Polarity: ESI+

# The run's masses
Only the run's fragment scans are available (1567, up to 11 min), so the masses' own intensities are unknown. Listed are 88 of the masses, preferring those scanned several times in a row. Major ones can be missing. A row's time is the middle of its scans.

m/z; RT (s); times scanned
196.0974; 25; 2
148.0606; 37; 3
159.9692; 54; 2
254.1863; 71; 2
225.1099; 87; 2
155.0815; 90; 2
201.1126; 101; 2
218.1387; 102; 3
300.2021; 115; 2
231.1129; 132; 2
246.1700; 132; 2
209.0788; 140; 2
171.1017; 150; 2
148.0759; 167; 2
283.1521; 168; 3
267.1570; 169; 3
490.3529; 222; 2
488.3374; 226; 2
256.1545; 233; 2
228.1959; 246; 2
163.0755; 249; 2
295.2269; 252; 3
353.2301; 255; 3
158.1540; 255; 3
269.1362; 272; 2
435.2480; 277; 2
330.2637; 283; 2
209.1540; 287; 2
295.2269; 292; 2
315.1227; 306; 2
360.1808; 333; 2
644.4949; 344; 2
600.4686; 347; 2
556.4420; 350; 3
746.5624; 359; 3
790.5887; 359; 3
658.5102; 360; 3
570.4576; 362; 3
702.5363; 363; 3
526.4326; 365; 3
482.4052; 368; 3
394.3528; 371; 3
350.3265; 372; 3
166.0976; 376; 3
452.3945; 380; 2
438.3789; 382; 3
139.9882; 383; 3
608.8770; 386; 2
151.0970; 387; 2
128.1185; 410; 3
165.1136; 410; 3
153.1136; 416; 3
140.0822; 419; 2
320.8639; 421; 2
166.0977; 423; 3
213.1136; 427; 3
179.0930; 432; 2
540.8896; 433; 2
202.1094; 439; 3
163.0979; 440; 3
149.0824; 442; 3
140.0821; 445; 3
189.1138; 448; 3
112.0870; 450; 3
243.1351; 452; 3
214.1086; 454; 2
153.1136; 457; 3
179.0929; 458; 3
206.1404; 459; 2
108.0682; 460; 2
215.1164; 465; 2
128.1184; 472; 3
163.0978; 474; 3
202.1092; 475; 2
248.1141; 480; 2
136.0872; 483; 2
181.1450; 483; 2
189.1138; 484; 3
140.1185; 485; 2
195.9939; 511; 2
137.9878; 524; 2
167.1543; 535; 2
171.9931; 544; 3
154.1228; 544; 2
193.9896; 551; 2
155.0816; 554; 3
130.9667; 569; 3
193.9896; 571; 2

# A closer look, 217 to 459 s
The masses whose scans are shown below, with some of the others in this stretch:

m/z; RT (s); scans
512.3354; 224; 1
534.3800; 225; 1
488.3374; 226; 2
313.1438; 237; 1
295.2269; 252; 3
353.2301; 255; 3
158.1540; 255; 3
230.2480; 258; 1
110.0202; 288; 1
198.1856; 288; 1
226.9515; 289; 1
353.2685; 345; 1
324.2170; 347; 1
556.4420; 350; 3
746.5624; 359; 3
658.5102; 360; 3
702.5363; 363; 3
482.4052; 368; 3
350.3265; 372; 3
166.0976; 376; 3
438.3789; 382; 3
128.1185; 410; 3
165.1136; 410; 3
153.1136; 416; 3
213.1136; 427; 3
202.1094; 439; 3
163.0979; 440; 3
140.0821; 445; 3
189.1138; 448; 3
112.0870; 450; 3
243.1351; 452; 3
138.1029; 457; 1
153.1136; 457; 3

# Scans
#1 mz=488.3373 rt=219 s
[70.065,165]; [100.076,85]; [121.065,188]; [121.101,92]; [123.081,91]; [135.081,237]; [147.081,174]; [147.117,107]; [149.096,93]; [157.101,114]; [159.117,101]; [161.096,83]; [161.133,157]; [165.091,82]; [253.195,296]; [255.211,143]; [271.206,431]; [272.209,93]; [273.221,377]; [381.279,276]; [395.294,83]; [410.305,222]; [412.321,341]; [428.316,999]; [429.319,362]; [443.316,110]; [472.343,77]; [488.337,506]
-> Composition C29H46NO5+; not identified further. Estimated probability 0.99.
Fragment ions: 488.337: C29H46NO5+ precursor; 443.316: C28H43O4+ (loss of CH3NO); 428.316: C27H42NO3+ (loss of C2H4O2); 412.321: C27H42NO2+ (loss of C2H4O3); 410.305: C27H40NO2+ (loss of C2H6O3); 395.294: C27H39O2+ (loss of C2H7NO3); 381.279: C26H37O2+ (loss of C3H9NO3); 273.221: C19H29O+; 271.206: C19H27O+; 255.211: C19H27+; 253.195: C19H25+; 165.091: C10H13O2+; 161.133: C12H17+; 161.096: C11H13O+; 159.117: C12H15+; 157.101: C12H13+; 149.096: C10H13O+; 147.117: C11H15+; 147.081: C10H11O+; 135.081: C9H11O+; 123.081: C8H11O+; 121.101: C9H13+; 121.065: C8H9O+; 100.076: C5H10NO+; 70.065: C4H8N+

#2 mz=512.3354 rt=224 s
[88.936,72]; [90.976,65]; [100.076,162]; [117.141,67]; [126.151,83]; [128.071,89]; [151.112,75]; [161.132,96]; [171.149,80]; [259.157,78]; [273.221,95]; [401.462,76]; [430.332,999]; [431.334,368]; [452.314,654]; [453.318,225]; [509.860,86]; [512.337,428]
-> Ion C29H47NNaO5+, likely [M+Na]+ of C29H47NO5; structure open. Estimated probability 0.76.
Fragment ions: 512.337: C29H47NNaO5+ precursor; 452.314: C27H43NNaO3+ (loss of C2H4O2); 430.332: C27H44NO3+ (loss of C2H3NaO2); 273.221: C19H29O+; 161.132: C12H17+; 151.112: C10H15O+; 128.071: C6H10NO2+; 100.076: C5H10NO+
Structure candidates for C29H47NO5 [M+Na]+, most likely first: CC(=O)OC1CC(CO)CNC12OC1CC3C4CCC5CC(O)CCC5(C)C4CCC3(C)C1C2C (in silico), p=0.09; CC(=O)OC1CCC2(C)C(CCC3C2CCC2(C)C3CC3OC4(NCC(CO)CC4O)C(C)C32)C1 (in silico), p=0.06; something else, p=0.85

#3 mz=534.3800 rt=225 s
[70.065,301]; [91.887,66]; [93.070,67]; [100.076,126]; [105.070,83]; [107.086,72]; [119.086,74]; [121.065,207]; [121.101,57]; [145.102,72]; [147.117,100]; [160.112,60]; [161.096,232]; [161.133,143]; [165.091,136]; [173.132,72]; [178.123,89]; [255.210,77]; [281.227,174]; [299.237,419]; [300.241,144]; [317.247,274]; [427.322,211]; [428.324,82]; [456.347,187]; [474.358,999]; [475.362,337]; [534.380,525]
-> Low-mass fragments fit 173.132 C13H17+, 165.091 C10H13O2+, 161.133 C12H17+, 160.112 C11H14N+, 147.117 C11H15+, 145.102 C11H13+, 121.101 C9H13+, 121.065 C8H9O+, 119.086 C9H11+, 107.086 C8H11+, 105.070 C8H9+, 100.076 C5H10NO+, 93.070 C7H9+, 70.065 C4H8N+. Commonly read as 70.065 (proline immonium), though other structures fit.

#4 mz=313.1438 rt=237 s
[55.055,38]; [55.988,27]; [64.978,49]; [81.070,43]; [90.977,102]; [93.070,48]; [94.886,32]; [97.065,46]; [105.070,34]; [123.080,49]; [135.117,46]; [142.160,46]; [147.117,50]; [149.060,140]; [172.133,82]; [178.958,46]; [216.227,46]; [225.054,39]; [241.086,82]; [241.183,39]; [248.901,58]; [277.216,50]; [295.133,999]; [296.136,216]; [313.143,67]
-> Ion C19H21O4+, likely [M+H]+ of C19H20O4; structure open. Estimated probability 0.82.
Fragment ions: 313.143: C19H21O4+ precursor; 295.133: C19H19O3+ (loss of H2O); 241.086: C15H13O3+ (loss of C4H8O); 149.060: C9H9O2+ (loss of C10H12O2); 147.117: C11H15+ (loss of C8H6O4); 135.117: C10H15+ (loss of C9H6O4); 123.080: C8H11O+ (loss of C11H10O3); 97.065: C6H9O+; 93.070: C7H9+; 81.070: C6H9+

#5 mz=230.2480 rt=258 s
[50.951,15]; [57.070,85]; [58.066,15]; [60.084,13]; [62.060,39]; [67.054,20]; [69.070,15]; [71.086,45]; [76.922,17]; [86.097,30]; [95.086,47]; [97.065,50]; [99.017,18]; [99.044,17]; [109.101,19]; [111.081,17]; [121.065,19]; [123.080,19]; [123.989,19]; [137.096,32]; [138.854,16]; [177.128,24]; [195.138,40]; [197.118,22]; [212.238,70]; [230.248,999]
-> Ion C14H32NO+, likely [M+H]+ of C14H31NO; structure open. Estimated probability 0.79.
Fragment ions: 230.248: C14H32NO+ precursor; 212.238: C14H30N+ (loss of H2O); 109.101: C8H13+; 95.086: C7H11+; 86.097: C5H12N+ (loss of C9H20O); 71.086: C5H11+ (loss of C9H21NO); 69.070: C5H9+; 67.054: C5H7+; 62.060: C2H8NO+ (loss of C12H24); 58.066: C3H8N+ (loss of C11H24O); 57.070: C4H9+ (loss of C10H23NO)
Structure candidates for C14H31NO [M+H]+, most likely first: 12-(dimethylamino)dodecan-6-ol, CCCCCC(O)CCCCCCN(C)C, p=0.07; N-methyl-N-tridecylhydroxylamine, CCCCCCCCCCCCCN(C)O, p=0.04; something else, p=0.89

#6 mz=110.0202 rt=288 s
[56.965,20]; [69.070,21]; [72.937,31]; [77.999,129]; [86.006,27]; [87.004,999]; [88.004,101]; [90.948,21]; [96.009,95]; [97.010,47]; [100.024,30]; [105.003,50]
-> Reads as inorganic or metal-containing ion. A better scan would help confirm this. Estimated probability 0.89.

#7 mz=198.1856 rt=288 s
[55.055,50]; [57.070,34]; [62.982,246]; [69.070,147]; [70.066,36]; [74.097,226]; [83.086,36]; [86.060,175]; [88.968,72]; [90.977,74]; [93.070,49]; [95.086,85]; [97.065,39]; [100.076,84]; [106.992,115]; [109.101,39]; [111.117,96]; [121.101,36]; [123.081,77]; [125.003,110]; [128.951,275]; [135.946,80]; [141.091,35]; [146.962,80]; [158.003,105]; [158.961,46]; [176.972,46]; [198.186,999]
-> Composition C12H24NO+; not identified further. A better scan would help confirm this.

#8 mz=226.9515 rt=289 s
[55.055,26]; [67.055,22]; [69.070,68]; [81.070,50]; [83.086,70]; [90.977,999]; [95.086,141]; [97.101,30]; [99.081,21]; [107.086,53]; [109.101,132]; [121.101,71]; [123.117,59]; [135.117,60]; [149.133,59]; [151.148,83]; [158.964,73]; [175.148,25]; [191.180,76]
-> Reads as salt cluster ion. Estimated probability 0.94.

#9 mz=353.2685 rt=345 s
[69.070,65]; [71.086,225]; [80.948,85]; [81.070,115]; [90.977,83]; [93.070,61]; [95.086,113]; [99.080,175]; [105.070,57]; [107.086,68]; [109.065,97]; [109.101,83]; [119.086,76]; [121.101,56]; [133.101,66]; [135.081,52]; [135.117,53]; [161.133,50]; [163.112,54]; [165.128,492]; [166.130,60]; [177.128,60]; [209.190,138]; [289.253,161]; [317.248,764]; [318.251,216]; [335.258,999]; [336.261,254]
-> Ion C21H37O4+, likely [M+H]+ of C21H36O4; structure open. Estimated probability 0.92.
Fragment ions: 335.258: C21H35O3+ (loss of H2O); 317.248: C21H33O2+ (loss of 2 H2O); 289.253: C20H33O+ (loss of CH2O2 + H2O); 209.190: C14H25O+ (loss of C7H12O3); 177.128: C12H17O+ (loss of C9H20O3); 165.128: C11H17O+ (loss of C10H20O3); 163.112: C11H15O+ (loss of C10H22O3); 161.133: C12H17+ (loss of C9H20O4); 135.117: C10H15+; 135.081: C9H11O+; 133.101: C10H13+; 121.101: C9H13+; 119.086: C9H11+; 109.101: C8H13+; 109.065: C7H9O+; 107.086: C8H11+; 105.070: C8H9+; 99.080: C6H11O+; 95.086: C7H11+; 93.070: C7H9+; 81.070: C6H9+; 71.086: C5H11+; 69.070: C5H9+

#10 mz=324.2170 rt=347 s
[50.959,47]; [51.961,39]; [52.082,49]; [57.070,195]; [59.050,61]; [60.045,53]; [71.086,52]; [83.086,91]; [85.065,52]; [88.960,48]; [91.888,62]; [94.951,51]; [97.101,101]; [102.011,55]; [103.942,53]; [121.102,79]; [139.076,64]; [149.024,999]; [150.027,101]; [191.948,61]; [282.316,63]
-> Ion C18H30NO4+, likely [M+NH4]+ of C18H26O4; structure open. Estimated probability 0.94. Likely class: Benzene and substituted derivatives.
Fragment ions: 149.024: C8H5O3+; 139.076: C8H11O2+ (loss of C10H19NO2); 121.102: C9H13+; 97.101: C7H13+; 85.065: C5H9O+; 83.086: C6H11+; 71.086: C5H11+; 59.050: C3H7O+; 57.070: C4H9+
Structure candidates for C18H26O4 [M+NH4]+, most likely first: Dipentyl phthalate, CCCCCOC(=O)c1ccccc1C(=O)OCCCCC, p=0.14; Monoisodecyl phthalate, CC(C)CCCCCCCOC(=O)c1ccccc1C(=O)O, p=0.03; something else, p=0.83

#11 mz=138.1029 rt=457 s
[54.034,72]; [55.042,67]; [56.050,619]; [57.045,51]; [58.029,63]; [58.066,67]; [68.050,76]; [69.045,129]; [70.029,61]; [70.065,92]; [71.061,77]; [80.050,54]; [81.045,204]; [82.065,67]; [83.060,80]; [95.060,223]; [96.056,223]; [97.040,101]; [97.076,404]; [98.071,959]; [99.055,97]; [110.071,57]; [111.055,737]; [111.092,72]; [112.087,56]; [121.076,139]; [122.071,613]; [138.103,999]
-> Composition C7H12N3+; not identified further. Estimated probability 0.96.
Fragment ions: 138.103: C7H12N3+ precursor; 122.071: C6H8N3+ (loss of CH4); 121.076: C7H9N2+ (loss of NH3); 112.087: C5H10N3+ (loss of C2H2); 111.092: C6H11N2+ (loss of HCN); 110.071: C5H8N3+ (loss of C2H4); 98.071: C4H8N3+ (loss of C3H4); 97.076: C5H9N2+ (loss of C2H3N); 96.056: C4H6N3+ (loss of C3H6); 95.060: C5H7N2+ (loss of C2H5N); 83.060: C4H7N2+ (loss of C3H5N); 82.065: C5H8N+ (loss of C2H4N2); 81.045: C4H5N2+ (loss of C3H7N); 80.050: C5H6N+ (loss of C2H6N2); 71.061: C3H7N2+ (loss of C4H5N); 70.065: C4H8N+ (loss of C3H4N2); 69.045: C3H5N2+ (loss of C4H7N); 68.050: C4H6N+ (loss of C3H6N2); 58.066: C3H8N+ (loss of C4H4N2); 57.045: C2H5N2+ (loss of C5H7N); 56.050: C3H6N+ (loss of C4H6N2); 54.034: C3H4N+ (loss of C4H8N2)

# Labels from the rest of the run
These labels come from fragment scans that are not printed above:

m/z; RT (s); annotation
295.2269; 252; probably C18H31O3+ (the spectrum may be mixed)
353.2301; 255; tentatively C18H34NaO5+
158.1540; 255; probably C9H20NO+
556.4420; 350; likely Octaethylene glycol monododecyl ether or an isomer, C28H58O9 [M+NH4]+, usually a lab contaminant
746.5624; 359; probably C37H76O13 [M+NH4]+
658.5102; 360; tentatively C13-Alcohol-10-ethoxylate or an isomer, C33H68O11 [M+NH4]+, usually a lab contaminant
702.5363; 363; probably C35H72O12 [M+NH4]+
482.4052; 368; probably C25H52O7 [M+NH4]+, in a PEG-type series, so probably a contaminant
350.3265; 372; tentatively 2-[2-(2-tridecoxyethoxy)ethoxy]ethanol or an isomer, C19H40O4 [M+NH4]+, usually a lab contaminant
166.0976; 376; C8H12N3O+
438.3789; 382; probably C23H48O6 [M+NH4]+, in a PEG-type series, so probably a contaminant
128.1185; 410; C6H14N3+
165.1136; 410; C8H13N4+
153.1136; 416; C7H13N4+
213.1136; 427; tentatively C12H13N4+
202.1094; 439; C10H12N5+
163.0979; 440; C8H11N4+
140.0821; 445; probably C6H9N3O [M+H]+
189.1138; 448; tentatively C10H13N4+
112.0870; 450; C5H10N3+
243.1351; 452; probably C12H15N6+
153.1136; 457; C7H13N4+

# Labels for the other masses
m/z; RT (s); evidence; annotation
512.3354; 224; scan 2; probably C29H47NO5 [M+Na]+
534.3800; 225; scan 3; unknown
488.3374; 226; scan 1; C29H46NO5+
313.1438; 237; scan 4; probably C19H20O4 [M+H]+
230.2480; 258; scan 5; probably C14H31NO [M+H]+
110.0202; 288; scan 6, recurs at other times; probably an inorganic or metal-containing ion (perhaps background, or a peak's tail)
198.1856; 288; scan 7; probably C12H24NO+
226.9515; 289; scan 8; probably a salt cluster ion
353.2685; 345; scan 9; probably C21H36O4 [M+H]+
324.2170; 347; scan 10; probably C18H26O4 [M+NH4]+
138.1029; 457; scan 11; C7H12N3+